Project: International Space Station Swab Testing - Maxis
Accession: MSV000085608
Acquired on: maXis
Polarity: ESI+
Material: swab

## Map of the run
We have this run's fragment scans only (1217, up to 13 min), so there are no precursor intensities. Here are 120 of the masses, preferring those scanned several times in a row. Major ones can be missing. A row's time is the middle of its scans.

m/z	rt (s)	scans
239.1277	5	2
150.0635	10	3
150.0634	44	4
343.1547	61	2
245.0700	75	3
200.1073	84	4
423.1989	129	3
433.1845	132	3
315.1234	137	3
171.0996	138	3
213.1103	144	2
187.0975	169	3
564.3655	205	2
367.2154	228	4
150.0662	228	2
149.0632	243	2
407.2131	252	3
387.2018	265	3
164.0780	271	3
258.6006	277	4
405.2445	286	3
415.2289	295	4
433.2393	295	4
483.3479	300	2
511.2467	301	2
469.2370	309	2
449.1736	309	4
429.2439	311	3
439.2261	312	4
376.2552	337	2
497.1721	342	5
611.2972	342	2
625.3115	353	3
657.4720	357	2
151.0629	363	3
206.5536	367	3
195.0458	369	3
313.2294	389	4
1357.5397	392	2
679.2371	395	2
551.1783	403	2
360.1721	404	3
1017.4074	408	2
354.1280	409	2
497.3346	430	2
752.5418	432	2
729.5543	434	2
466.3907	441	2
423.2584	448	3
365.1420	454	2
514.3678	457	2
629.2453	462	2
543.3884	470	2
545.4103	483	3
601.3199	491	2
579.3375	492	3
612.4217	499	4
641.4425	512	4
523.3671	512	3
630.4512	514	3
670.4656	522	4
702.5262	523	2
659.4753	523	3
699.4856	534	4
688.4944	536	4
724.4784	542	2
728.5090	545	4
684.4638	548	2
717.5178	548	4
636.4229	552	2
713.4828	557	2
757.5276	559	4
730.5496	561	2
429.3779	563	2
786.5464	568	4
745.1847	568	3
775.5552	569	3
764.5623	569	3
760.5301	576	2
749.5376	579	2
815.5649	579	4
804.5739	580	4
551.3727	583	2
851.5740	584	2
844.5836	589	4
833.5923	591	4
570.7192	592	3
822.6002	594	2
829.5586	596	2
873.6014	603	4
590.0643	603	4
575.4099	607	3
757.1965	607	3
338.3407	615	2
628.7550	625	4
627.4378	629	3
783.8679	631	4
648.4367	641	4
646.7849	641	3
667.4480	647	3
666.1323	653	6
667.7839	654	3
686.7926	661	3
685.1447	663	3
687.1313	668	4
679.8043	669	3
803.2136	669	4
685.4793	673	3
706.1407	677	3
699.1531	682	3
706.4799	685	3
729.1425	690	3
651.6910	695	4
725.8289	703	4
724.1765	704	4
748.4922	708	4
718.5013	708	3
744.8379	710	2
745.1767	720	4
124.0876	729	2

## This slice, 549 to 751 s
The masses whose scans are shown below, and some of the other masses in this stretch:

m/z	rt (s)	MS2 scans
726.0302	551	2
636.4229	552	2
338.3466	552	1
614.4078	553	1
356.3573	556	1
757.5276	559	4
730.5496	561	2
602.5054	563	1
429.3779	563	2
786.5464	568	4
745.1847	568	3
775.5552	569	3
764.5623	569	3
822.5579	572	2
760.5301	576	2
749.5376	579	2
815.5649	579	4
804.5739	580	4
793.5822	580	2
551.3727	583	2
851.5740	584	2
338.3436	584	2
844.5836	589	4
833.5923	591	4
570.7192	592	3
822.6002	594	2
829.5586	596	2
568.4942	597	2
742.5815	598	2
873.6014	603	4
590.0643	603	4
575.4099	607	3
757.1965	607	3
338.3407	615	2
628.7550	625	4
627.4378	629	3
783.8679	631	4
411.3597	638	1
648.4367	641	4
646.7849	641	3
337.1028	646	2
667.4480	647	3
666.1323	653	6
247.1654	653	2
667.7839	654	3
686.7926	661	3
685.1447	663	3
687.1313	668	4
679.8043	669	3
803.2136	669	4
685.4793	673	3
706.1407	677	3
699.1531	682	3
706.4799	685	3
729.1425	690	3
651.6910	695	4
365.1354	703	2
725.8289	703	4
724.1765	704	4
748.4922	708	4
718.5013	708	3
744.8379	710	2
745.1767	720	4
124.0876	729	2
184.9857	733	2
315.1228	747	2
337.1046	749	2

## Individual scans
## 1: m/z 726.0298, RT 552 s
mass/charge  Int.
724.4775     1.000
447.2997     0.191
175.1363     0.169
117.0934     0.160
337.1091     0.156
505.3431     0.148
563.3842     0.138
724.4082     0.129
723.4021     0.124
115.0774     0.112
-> By mass alone: 115.0774 C6H11O2+.

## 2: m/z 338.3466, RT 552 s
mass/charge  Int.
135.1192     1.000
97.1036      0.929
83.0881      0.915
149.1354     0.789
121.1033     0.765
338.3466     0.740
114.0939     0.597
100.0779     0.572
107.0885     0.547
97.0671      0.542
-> By mass alone: 121.1033 C9H13+, 100.0779 C5H10NO+.

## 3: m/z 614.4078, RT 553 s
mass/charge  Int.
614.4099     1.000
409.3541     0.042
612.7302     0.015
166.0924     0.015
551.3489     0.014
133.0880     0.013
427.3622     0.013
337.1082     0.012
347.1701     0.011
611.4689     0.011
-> Not annotated.

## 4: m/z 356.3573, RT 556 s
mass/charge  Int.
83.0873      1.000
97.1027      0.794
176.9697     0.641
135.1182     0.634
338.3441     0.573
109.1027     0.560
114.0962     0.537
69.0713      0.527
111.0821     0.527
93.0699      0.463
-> By mass alone: 135.1182 C10H15+, 109.1027 C8H13+, 97.1027 C7H13+, 83.0873 C6H11+, 69.0713 C5H9+.

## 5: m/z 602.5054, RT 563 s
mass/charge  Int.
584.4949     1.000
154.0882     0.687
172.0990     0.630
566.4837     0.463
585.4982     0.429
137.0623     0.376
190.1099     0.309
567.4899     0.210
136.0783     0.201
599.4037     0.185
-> Mass differences fit H2O to 584.4949, 2 H2O to 566.4837.

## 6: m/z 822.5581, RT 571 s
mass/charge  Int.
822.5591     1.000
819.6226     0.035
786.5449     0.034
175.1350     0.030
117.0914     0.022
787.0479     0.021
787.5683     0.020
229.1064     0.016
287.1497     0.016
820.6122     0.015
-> Mass differences fit 2 H2O to 786.5449.

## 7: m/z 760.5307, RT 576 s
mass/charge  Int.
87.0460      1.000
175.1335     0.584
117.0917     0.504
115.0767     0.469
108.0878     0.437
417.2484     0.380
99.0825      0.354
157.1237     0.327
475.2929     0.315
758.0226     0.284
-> By mass alone: 99.0825 C6H11O+, 87.0460 C4H7O2+.

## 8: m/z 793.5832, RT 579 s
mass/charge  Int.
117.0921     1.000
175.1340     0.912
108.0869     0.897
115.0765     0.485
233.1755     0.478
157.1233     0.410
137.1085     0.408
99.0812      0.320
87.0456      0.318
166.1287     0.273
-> By mass alone: 137.1085 C8H13N2+, 87.0456 C4H7O2+.

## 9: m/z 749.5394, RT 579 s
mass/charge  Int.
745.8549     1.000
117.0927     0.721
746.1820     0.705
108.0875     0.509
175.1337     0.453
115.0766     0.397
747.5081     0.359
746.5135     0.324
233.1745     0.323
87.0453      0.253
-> By mass alone: 87.0453 C4H7O2+.

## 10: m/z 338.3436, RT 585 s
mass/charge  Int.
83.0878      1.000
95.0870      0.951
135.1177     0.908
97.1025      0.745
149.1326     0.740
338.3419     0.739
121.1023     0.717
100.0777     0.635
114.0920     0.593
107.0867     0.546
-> Ion formula C22H44NO+; adduct and structure open. Class: Fatty Acyls.
Assigned peaks:
  95.0870 = C7H11+
  97.1025 = C7H13+
  100.0777 = C5H10NO+
  107.0867 = C8H11+
  114.0920 = C6H12NO+
  121.1023 = C9H13+
  135.1177 = C10H15+
  149.1326 = C11H17+
  338.3419 = precursor

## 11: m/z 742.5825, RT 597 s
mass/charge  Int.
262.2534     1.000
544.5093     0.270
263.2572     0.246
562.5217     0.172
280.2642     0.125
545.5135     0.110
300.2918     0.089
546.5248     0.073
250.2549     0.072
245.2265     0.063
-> Ion C42H80NO9+, likely [M+H]+ of C42H79NO9; structure open.
Assigned peaks:
  245.2265 = C18H29+
  250.2549 = C17H32N+
  262.2534 = C18H32N+
  280.2642 = C18H34NO+
  300.2918 = C18H38NO2+
  544.5093 = C36H66NO2+ (C6H14O7 lost)
  546.5248 = C36H68NO2+ (C6H12O7 lost)
  562.5217 = C36H68NO3+ (C6H12O6 lost)

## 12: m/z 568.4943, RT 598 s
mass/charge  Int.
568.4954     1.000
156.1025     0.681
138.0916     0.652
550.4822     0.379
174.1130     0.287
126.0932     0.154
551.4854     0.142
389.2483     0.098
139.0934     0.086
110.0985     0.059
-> Best ion formula, uncertain: C34H66NO5+.
Assigned peaks:
  110.0985 = C7H12N+
  126.0932 = C7H12NO+
  138.0916 = C8H12NO+
  156.1025 = C8H14NO2+
  174.1130 = C8H16NO3+
  550.4822 = C34H64NO4+ (H2O lost)
  568.4954 = precursor

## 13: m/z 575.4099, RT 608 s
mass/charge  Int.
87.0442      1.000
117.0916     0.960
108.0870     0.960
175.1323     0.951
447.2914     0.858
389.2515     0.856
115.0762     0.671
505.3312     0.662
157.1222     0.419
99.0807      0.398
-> By mass alone: 87.0442 C4H7O2+.

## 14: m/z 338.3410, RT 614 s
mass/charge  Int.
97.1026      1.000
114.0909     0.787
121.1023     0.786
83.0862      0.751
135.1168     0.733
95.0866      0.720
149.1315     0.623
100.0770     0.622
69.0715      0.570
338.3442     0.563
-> Best ion formula, uncertain: C22H44NO+.
Assigned peaks:
  69.0715 = C5H9+
  83.0862 = C6H11+
  95.0866 = C7H11+
  97.1026 = C7H13+
  100.0770 = C5H10NO+
  114.0909 = C6H12NO+
  121.1023 = C9H13+
  135.1168 = C10H15+
  149.1315 = C11H17+
  338.3442 = precursor

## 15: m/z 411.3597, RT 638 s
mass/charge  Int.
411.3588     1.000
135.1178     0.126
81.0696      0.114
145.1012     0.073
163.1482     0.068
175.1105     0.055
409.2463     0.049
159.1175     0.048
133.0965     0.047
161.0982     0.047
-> Best ion formula, uncertain: C29H47O+. This spectrum alone may not be enough to confirm it.
Assigned peaks:
  81.0696 = C6H9+
  135.1178 = C10H15+
  145.1012 = C11H13+
  159.1175 = C12H15+
  161.0982 = C11H13O+
  163.1482 = C12H19+
  175.1105 = C12H15O+
  411.3588 = precursor
Chance of each structure for C29H46O [M+H]+:
  0.14 Stigmasta-3,5-dien-7-one, CCC(CCC(C)C1CCC2C3C(=O)C=C4C=CCCC4(C)C3CCC12C)C(C)C
  0.07 CCC(CCC(C)C1CCC2C3=CC=C4CC(O)C=CC4(C)C3CCC21C)C(C)C
  0.79 not listed

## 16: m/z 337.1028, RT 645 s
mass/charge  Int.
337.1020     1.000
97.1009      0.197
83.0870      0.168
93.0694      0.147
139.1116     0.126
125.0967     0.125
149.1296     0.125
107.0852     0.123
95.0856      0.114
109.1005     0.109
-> By mass alone: 97.1009 C7H13+, 83.0870 C6H11+. Ranked ion formulas (unconfirmed): C15H17N2O7+, score 0.16.

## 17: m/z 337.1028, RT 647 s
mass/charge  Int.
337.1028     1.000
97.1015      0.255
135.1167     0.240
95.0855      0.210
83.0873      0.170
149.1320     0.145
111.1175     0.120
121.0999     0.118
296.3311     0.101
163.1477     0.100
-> By mass alone: 111.1175 C8H15+, 97.1015 C7H13+, 83.0873 C6H11+. Ranked ion formulas (unconfirmed): C15H17N2O7+, score 0.12.

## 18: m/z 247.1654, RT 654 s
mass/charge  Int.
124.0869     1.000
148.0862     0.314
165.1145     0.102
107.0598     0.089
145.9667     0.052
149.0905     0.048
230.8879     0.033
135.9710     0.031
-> Best ion formula, uncertain: C12H19N6+.
Assigned peaks:
  107.0598 = C6H7N2+ (C6H12N4 lost)
  124.0869 = C6H10N3+ (C6H9N3 lost)
  148.0862 = C8H10N3+ (C4H9N3 lost)
  165.1145 = C8H13N4+ (C4H6N2 lost)

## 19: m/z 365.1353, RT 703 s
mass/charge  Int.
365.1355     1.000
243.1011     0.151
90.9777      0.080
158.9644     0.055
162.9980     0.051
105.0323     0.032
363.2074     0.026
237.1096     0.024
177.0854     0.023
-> Best ion formula, uncertain: C20H22NaO5+.
Assigned peaks:
  90.9777 = C3NaO2+
  365.1355 = precursor

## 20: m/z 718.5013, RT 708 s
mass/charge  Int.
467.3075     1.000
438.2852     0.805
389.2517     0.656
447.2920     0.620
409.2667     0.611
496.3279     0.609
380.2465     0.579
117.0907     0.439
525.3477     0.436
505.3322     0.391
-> Ranked ion formulas (unconfirmed): C38H73NO9P+, score 0.16.

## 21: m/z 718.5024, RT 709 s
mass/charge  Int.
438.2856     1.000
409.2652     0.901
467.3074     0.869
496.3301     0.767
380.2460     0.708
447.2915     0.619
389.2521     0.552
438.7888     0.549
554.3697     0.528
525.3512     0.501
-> Ranked ion formulas (unconfirmed): C38H73NO9P+, score 0.19.

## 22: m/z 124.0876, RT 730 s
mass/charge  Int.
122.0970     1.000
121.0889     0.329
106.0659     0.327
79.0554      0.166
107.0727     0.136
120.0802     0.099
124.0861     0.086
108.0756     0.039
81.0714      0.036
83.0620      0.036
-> Best ion formula, uncertain: C6H10N3+. Possibly formed in the source. Some main peaks are unassigned, so the spectrum may be mixed.

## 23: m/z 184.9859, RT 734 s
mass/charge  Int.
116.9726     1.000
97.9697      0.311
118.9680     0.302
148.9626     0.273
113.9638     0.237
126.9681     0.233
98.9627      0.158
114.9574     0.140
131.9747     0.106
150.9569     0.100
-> Reads as inorganic or metal-containing ion.

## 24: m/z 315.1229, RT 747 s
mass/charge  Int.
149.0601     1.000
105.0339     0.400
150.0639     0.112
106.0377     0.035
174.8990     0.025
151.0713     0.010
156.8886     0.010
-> Likely Diethylene glycol dibenzoate, O=C(OCCOCCOC(=O)c1ccccc1)c1ccccc1 or a close isomer (C18H18O5, [M+H]+).
Assigned peaks:
  105.0339 = C7H5O+
  149.0601 = C9H9O2+ (C9H10O3 lost)
Chance of each structure for C18H18O5 [M+H]+:
  0.42 Diethylene glycol dibenzoate, O=C(OCCOCCOC(=O)c1ccccc1)c1ccccc1
  0.58 not listed

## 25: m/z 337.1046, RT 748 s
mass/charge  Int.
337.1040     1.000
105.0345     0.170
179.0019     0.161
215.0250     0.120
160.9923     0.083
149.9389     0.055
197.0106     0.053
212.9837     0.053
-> Comes out with scan 24, and the two masses fit one molecule, C18H18O5, as [M+H]+ there and [M+Na]+ here. So this ion is probably C18H18NaO5+.

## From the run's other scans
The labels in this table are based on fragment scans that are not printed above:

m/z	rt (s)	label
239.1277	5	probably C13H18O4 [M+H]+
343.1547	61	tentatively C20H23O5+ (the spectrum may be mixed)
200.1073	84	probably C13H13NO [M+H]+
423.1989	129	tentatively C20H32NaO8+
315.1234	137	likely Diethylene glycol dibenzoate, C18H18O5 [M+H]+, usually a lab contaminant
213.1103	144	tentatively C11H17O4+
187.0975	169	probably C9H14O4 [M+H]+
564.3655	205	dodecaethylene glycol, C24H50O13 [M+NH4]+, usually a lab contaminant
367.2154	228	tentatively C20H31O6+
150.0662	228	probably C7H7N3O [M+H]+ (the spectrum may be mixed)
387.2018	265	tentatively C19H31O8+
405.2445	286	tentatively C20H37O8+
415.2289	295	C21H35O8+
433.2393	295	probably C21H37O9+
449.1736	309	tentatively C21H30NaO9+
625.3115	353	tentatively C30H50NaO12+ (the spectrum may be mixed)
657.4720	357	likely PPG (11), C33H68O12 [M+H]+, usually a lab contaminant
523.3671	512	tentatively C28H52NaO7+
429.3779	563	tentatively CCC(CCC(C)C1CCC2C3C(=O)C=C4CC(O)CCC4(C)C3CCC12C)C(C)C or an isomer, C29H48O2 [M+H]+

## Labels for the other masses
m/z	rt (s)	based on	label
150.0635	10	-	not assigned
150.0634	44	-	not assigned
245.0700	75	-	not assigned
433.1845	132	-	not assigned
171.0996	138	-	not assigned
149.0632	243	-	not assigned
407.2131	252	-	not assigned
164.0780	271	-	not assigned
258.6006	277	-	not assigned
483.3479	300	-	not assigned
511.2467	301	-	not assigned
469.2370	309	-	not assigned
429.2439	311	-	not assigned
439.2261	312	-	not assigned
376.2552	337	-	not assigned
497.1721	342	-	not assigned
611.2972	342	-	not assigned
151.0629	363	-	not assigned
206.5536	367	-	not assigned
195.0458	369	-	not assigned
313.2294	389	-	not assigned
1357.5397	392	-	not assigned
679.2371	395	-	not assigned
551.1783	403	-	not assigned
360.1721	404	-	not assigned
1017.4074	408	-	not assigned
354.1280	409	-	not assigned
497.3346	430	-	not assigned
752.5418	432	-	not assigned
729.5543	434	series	probably a PEG-type polymer or detergent, in a series 44.026 Da apart in neutral mass
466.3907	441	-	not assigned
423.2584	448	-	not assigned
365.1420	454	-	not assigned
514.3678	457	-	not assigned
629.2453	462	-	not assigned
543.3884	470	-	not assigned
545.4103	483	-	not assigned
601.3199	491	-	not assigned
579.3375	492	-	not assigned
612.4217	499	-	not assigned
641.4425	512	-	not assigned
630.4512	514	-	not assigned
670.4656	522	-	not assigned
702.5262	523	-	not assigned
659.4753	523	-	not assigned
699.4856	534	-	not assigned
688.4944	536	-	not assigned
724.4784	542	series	probably a PEG-type polymer or detergent, in a series 44.026 Da apart in neutral mass
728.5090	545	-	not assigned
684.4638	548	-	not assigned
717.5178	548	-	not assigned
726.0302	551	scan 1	not assigned
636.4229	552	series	probably a PEG-type polymer or detergent, in a series 44.026 Da apart in neutral mass
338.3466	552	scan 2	not assigned
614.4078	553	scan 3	not assigned
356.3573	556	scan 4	not assigned
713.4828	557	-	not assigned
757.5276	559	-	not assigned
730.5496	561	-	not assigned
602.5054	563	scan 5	not assigned
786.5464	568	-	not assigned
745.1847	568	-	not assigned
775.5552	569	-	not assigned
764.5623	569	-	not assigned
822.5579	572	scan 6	not assigned
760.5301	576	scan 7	not assigned
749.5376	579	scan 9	not assigned
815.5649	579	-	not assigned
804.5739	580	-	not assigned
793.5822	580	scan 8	not assigned
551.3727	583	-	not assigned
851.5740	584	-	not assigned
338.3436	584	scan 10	C22H44NO+
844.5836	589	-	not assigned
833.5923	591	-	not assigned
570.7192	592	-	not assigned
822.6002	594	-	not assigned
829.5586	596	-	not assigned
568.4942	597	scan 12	tentatively C34H66NO5+
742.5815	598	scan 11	probably C42H79NO9 [M+H]+
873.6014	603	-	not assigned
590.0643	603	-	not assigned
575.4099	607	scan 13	not assigned
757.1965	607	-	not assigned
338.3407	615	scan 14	tentatively C22H44NO+
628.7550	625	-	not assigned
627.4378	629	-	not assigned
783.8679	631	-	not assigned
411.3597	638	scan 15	tentatively C29H47O+
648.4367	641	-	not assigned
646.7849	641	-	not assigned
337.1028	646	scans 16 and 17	not assigned
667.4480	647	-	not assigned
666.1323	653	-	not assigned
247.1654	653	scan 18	tentatively C12H19N6+
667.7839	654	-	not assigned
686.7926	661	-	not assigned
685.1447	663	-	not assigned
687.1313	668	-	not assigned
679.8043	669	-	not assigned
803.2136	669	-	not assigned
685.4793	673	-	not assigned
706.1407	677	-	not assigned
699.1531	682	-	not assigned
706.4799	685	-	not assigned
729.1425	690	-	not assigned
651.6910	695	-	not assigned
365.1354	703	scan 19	tentatively C20H22NaO5+
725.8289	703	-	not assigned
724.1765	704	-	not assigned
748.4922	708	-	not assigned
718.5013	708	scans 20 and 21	not assigned
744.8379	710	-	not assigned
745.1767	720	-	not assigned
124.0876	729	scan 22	tentatively C6H10N3+ (the spectrum may be mixed)
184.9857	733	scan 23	probably an inorganic or metal-containing ion
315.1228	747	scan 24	likely Diethylene glycol dibenzoate or an isomer, C18H18O5 [M+H]+, usually a lab contaminant
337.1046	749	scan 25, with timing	probably [M+Na]+ of the molecule that gives 315.1228 (likely Diethylene glycol dibenzoate or an isomer), usually a lab contaminant

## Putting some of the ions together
- At 747 s, 2 masses probably come from one molecule, likely Diethylene glycol dibenzoate or an isomer (C18H18O5), usually a lab contaminant: 315.1228 [M+H]+ and 337.1046 [M+Na]+.